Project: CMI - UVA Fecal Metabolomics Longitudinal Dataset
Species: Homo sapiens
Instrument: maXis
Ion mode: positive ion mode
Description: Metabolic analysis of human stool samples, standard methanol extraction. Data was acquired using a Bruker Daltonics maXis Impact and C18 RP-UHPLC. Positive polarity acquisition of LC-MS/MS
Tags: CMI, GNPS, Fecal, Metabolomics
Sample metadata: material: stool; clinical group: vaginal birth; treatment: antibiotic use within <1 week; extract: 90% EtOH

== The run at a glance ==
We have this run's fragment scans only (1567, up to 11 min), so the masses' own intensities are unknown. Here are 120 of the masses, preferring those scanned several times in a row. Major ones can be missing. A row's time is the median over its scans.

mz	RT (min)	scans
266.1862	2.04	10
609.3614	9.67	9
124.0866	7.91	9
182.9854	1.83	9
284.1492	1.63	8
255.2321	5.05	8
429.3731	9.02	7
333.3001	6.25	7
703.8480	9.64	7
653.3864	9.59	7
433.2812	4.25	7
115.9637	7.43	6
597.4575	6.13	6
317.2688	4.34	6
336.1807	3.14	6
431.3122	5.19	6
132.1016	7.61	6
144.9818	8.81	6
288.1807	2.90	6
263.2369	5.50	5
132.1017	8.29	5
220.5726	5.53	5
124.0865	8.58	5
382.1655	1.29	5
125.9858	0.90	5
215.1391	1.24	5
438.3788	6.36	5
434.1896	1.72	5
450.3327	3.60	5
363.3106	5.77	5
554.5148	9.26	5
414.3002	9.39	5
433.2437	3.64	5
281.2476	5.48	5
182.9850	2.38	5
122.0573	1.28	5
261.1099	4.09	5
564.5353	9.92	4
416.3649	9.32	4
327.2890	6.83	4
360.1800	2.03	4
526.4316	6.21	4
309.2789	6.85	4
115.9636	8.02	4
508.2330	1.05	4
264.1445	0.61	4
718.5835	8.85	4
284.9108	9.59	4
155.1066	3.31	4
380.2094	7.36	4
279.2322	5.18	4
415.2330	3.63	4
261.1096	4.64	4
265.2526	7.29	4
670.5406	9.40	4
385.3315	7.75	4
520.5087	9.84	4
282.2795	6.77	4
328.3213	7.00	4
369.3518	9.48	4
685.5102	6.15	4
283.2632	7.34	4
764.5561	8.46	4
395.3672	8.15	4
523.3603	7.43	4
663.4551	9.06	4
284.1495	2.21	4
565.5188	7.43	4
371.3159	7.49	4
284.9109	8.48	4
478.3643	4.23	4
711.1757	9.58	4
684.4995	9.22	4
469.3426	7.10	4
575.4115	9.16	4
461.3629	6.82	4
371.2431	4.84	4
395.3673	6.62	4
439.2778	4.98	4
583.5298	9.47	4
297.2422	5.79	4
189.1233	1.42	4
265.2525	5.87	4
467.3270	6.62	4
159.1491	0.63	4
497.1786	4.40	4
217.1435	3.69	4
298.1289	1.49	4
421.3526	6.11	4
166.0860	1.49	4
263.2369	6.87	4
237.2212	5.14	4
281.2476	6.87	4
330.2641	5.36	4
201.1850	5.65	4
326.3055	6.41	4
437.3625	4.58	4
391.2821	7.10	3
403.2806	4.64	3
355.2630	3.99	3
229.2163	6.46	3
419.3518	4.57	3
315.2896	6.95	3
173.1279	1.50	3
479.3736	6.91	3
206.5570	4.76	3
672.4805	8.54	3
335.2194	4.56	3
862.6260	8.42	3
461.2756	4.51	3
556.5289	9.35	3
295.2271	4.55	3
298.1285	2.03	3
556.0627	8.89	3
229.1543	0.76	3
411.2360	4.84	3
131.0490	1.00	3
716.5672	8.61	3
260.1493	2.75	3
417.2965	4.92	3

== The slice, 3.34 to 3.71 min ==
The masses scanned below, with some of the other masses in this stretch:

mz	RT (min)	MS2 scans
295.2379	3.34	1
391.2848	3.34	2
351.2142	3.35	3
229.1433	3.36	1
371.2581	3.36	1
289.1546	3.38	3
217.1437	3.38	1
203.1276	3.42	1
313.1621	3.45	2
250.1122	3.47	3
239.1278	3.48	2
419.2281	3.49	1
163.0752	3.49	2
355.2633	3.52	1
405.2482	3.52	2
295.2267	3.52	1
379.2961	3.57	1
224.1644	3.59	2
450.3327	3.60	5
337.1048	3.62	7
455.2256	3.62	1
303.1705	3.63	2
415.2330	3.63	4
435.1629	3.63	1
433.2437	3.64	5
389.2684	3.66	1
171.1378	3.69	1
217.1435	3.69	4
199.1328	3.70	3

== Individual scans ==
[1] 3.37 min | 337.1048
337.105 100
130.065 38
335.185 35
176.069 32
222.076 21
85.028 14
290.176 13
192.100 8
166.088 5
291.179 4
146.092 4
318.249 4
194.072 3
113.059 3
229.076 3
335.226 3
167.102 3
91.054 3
Ion formula probably C18H18NaO5+. Another ion of the same compound would help confirm this.

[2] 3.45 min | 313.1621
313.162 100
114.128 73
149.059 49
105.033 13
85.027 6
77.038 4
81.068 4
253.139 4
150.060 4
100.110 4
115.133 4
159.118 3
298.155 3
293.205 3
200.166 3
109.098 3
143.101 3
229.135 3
Composition C14H26NaO6+; not identified further. Another ion of the same compound would help confirm this.

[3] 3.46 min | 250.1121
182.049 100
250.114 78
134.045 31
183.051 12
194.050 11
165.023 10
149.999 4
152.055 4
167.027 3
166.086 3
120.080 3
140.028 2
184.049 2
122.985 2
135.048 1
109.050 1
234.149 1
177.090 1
Mass differences fit C4H8 to 194.050, C5H8 to 182.049.

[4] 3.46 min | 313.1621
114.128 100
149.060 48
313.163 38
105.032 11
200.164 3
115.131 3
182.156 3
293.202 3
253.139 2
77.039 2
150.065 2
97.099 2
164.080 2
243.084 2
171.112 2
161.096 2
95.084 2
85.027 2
Composition C14H26NaO6+; not identified further. Another ion of the same compound would help confirm this. Some main peaks are unassigned, so the spectrum may be mixed.

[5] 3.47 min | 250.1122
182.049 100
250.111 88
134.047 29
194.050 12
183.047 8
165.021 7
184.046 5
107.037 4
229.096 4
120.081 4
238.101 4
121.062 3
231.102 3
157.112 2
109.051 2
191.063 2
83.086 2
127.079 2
Ion formula probably C11H16N5S+. A better scan would help confirm this. Estimated probability 0.73.
Fragment ions: 182.049 C6H8N5S+ loss of C5H8 | 250.111 C11H16N5S+ (precursor)

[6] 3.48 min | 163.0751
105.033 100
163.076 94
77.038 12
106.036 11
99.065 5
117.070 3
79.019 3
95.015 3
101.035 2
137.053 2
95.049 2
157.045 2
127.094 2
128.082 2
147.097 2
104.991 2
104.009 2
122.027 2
C10H11O2+; most likely C10H10O2 as [M+H]+. No structure assigned. A better scan would help confirm this. Estimated probability 0.92.
Structure candidates, most likely first: CC(C)C(=O)c1ccc(O)c(O)c1 as [M+H-H2O]+: 12% | Benzoylacetone, CC(=O)CC(=O)c1ccccc1 as [M+H]+: 8% | Allyl benzoate, C=CCOC(=O)c1ccccc1 as [M+H]+: 6% | other: 74%
Fragment ions: 77.038 C6H5+ loss of C4H6O2 | 105.033 C7H5O+ loss of C3H6O | 163.076 C10H11O2+ (precursor)

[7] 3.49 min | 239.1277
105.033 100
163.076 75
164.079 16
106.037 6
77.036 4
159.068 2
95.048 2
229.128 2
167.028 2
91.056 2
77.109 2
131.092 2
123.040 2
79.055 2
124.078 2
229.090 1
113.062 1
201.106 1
C13H19O4+; most likely C13H18O4 as [M+H]+. No structure assigned. Estimated probability 0.93. Class: Benzene and substituted derivatives. A better scan would help confirm this.
Structure candidates for C13H18O4 [M+H]+, most likely first: 1-(2-hydroxypropoxy)propan-2-yl benzoate, CC(O)COCC(C)OC(=O)c1ccccc1: 17% | 1-(1-hydroxypropan-2-yloxy)propan-2-yl benzoate, CC(CO)OCC(C)OC(=O)c1ccccc1: 8% | 2-(2-hydroxypropoxy)propyl benzoate, CC(O)COC(C)COC(=O)c1ccccc1: 8% | 3-(3-hydroxypropoxy)propyl benzoate, O=C(OCCCOCCCO)c1ccccc1: 5% | 2-(1-hydroxypropan-2-yloxy)propyl benzoate, CC(CO)OC(C)COC(=O)c1ccccc1: 4% | other: 58%
Fragment ions: 105.033 C7H5O+ | 163.076 C10H11O2+ loss of C3H8O2

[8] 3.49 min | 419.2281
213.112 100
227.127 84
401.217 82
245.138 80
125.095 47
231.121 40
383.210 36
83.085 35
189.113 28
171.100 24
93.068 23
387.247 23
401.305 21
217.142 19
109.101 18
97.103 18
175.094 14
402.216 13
Ion formula probably C20H35O9+.
Fragment ions: 83.085 C6H11+ | 109.101 C8H13+ | 189.113 C9H17O4+ | 213.112 C11H17O4+ | 227.127 C12H19O4+ | 245.138 C12H21O5+ | 401.217 C20H33O8+ loss of H2O

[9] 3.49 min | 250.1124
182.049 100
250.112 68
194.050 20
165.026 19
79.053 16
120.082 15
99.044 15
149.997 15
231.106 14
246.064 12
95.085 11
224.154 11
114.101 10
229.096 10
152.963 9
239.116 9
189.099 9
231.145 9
Composition C11H16N5S+; not identified further. A better scan would help confirm this.

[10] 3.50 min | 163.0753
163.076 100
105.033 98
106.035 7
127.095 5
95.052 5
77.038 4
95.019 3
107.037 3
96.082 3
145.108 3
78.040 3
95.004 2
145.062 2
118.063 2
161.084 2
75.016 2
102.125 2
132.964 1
C10H11O2+; most likely C10H10O2 as [M+H]+. No structure assigned. A better scan would help confirm this. Estimated probability 0.88.
Structure candidates for C10H10O2 [M+H]+, most likely first: Benzoylacetone, CC(=O)CC(=O)c1ccccc1: 23% | Allyl benzoate, C=CCOC(=O)c1ccccc1: 14% | cyclopropyl benzoate, O=C(OC1CC1)c1ccccc1: 10% | other: 53%
Fragment ions: 77.038 C6H5+ loss of C4H6O2 | 105.033 C7H5O+ loss of C3H6O | 163.076 C10H11O2+ (precursor)

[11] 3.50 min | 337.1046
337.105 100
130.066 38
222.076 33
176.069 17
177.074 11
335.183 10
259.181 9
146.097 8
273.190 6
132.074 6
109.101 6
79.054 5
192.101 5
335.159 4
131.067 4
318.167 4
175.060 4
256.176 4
Composition C18H18NaO5+; not identified further. Another ion of the same compound would help confirm this.

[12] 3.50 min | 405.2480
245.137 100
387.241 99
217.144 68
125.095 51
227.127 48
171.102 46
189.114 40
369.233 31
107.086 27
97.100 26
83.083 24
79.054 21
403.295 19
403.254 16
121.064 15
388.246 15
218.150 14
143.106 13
Composition C20H37O8+; not identified further. A better scan would help confirm this.

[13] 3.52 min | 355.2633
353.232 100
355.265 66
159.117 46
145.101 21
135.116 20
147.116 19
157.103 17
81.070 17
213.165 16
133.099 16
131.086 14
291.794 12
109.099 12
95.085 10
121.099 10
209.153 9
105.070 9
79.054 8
Composition C24H35O2+; not identified further.

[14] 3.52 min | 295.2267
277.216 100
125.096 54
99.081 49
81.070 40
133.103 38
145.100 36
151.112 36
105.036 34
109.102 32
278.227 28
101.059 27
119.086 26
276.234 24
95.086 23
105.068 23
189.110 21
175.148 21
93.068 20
Composition C18H31O3+; not identified further.

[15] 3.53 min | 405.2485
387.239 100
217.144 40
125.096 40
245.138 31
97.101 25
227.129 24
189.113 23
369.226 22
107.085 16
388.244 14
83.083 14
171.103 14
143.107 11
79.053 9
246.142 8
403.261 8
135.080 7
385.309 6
Composition C20H37O8+; not identified further.

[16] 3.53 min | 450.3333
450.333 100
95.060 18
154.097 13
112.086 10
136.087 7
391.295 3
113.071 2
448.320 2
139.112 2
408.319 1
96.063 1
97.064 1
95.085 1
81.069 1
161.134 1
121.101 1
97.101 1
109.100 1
Ion formula probably C25H44N3O4+. Estimated probability 0.59.
Fragment ions: 81.069 C6H9+ | 95.060 C5H7N2+ | 95.085 C7H11+ | 97.101 C7H13+ | 112.086 C5H10N3+ | 113.071 C5H9N2O+ | 121.101 C9H13+ | 136.087 C7H10N3+ | 139.112 C9H15O+ | 154.097 C7H12N3O+ | 391.295 C23H39N2O3+ loss of C2H5NO | 450.333 C25H44N3O4+ (precursor)

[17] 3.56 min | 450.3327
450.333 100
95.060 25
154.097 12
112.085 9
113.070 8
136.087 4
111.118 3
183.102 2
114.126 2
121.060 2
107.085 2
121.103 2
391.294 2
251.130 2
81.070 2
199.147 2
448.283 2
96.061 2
Ion formula probably C25H44N3O4+. Estimated probability 0.77.
Fragment ions: 81.070 C6H9+ | 95.060 C5H7N2+ | 107.085 C8H11+ | 113.070 C5H9N2O+ | 136.087 C7H10N3+ | 154.097 C7H12N3O+ | 183.102 C10H15O3+ | 199.147 C15H19+ | 391.294 C23H39N2O3+ loss of C2H5NO | 450.333 C25H44N3O4+ (precursor)

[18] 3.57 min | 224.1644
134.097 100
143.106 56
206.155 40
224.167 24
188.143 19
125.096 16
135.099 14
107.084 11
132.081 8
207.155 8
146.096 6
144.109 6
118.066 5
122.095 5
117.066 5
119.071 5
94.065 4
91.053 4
C13H22NO2+; most likely C13H21NO2 as [M+H]+. No structure assigned. Estimated probability 0.94.
Fragment ions: 94.065 C6H8N+ | 118.066 C8H8N+ | 125.096 C8H13O+ loss of C5H9NO | 134.097 C9H12N+ loss of C4H10O2 | 143.106 C8H15O2+ loss of C5H7N | 146.096 C10H12N+ | 188.143 C13H18N+ loss of 2 H2O | 224.167 C13H22NO2+ (precursor)

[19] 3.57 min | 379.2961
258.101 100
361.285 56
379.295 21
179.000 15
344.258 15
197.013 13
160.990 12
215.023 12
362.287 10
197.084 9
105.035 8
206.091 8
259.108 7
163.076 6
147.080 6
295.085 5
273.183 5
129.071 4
Mass differences fit H2O to 361.285, H2O + NH3 to 344.258.

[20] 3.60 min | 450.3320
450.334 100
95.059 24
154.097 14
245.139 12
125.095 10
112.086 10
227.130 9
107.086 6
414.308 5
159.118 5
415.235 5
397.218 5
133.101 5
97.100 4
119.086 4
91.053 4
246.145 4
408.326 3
Ion formula probably C25H44N3O4+. A better scan would help confirm this. Estimated probability 0.76.
Fragment ions: 95.059 C5H7N2+ | 97.100 C7H13+ | 107.086 C8H11+ | 112.086 C5H10N3+ | 119.086 C9H11+ | 133.101 C10H13+ | 154.097 C7H12N3O+ | 227.130 C15H17NO+• | 450.334 C25H44N3O4+ (precursor)

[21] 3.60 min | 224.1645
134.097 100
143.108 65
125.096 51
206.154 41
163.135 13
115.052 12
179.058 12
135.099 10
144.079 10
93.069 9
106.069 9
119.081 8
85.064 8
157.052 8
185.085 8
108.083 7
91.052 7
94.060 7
C13H22NO2+; most likely C13H21NO2 as [M+H]+. No structure assigned. Estimated probability 0.80.
Fragment ions: 85.064 C5H9O+ | 125.096 C8H13O+ loss of C5H9NO | 134.097 C9H12N+ loss of C4H10O2 | 163.135 C11H17N+• | 206.154 C13H20NO+ loss of H2O

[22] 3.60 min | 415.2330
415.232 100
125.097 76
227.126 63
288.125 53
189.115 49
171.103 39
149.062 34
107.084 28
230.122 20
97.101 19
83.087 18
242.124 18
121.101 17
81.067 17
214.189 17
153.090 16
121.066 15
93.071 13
Ion formula probably C21H35O8+. A better scan would help confirm this.

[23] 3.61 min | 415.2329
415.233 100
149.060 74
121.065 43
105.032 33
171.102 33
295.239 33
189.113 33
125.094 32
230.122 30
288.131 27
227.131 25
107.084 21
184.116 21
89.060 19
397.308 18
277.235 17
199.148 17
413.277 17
Ion formula probably C21H35O8+. A better scan would help confirm this.

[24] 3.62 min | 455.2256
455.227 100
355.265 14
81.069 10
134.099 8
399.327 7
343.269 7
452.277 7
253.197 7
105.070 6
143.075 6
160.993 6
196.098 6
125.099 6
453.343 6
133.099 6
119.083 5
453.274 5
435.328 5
Ion formula probably C21H36NaO9+. A better scan would help confirm this.

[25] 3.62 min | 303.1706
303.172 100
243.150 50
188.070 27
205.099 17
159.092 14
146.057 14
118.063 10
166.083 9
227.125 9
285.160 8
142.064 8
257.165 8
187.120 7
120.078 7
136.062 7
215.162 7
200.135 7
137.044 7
Mass differences fit H2O to 285.160, CH2O2 to 257.165, C2H4O2 to 243.150.

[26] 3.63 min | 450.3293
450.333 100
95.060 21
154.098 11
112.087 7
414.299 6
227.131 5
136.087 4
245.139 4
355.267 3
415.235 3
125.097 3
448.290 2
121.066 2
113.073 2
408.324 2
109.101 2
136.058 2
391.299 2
Fragments with one fitting formula: 154.098 C7H12N3O+, 136.087 C7H10N3+, 112.087 C5H10N3+, 95.060 C5H7N2+.

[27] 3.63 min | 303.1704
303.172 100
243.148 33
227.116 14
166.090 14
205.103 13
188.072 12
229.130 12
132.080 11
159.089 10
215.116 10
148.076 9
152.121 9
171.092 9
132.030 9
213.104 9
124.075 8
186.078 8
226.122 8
Mass differences fit C2H4O2 to 243.148. Fragments with one fitting formula: 171.092 C11H11N2+, 132.080 C9H10N+.

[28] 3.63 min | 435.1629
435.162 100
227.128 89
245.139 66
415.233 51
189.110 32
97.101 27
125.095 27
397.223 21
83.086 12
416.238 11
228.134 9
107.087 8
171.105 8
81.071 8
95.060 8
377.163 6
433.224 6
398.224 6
Fragments with one fitting formula: 97.101 C7H13+, 95.060 C5H7N2+.

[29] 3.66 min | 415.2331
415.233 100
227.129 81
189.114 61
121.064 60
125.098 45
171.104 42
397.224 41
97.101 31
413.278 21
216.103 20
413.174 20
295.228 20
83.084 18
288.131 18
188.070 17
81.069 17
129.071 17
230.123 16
Ion formula probably C21H35O8+. A better scan would help confirm this.

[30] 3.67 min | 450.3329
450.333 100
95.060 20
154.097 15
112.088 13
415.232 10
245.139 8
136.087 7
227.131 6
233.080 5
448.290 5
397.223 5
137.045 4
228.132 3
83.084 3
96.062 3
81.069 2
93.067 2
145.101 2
Ion formula probably C25H44N3O4+. A better scan would help confirm this. Estimated probability 0.76.
Fragment ions: 81.069 C6H9+ | 93.067 C2H9N2O2+ | 95.060 C5H7N2+ | 136.087 C7H10N3+ | 145.101 C11H13+ | 154.097 C7H12N3O+ | 227.131 C15H17NO+• | 233.080 C13H13O4+ | 450.333 C25H44N3O4+ (precursor)

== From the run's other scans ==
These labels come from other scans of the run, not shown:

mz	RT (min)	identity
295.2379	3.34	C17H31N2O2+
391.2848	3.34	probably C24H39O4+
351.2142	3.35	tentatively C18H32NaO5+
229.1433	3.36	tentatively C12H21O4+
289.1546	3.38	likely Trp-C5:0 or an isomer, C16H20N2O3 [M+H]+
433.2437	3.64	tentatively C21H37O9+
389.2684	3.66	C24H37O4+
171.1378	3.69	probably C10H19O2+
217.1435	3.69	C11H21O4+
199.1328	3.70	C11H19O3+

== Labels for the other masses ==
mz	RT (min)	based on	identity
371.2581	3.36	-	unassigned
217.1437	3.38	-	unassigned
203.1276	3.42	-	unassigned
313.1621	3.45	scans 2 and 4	probably C14H26NaO6+
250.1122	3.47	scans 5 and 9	tentatively C11H16N5S+
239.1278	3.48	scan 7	probably C13H18O4 [M+H]+
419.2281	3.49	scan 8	tentatively C20H35O9+
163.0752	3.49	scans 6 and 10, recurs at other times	probably C10H10O2 [M+H]+ (perhaps background, or a peak's tail)
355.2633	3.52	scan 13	probably C24H35O2+
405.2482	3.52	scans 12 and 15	probably C20H37O8+
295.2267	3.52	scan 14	probably C18H31O3+
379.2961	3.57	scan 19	unassigned
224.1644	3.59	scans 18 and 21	probably C13H21NO2 [M+H]+
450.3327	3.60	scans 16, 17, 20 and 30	tentatively C25H44N3O4+
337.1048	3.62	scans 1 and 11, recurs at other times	tentatively C18H18NaO5+ (perhaps background, or a peak's tail)
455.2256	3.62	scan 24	tentatively C21H36NaO9+
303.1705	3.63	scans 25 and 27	unassigned
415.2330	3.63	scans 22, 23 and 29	tentatively C21H35O8+
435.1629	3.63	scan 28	unassigned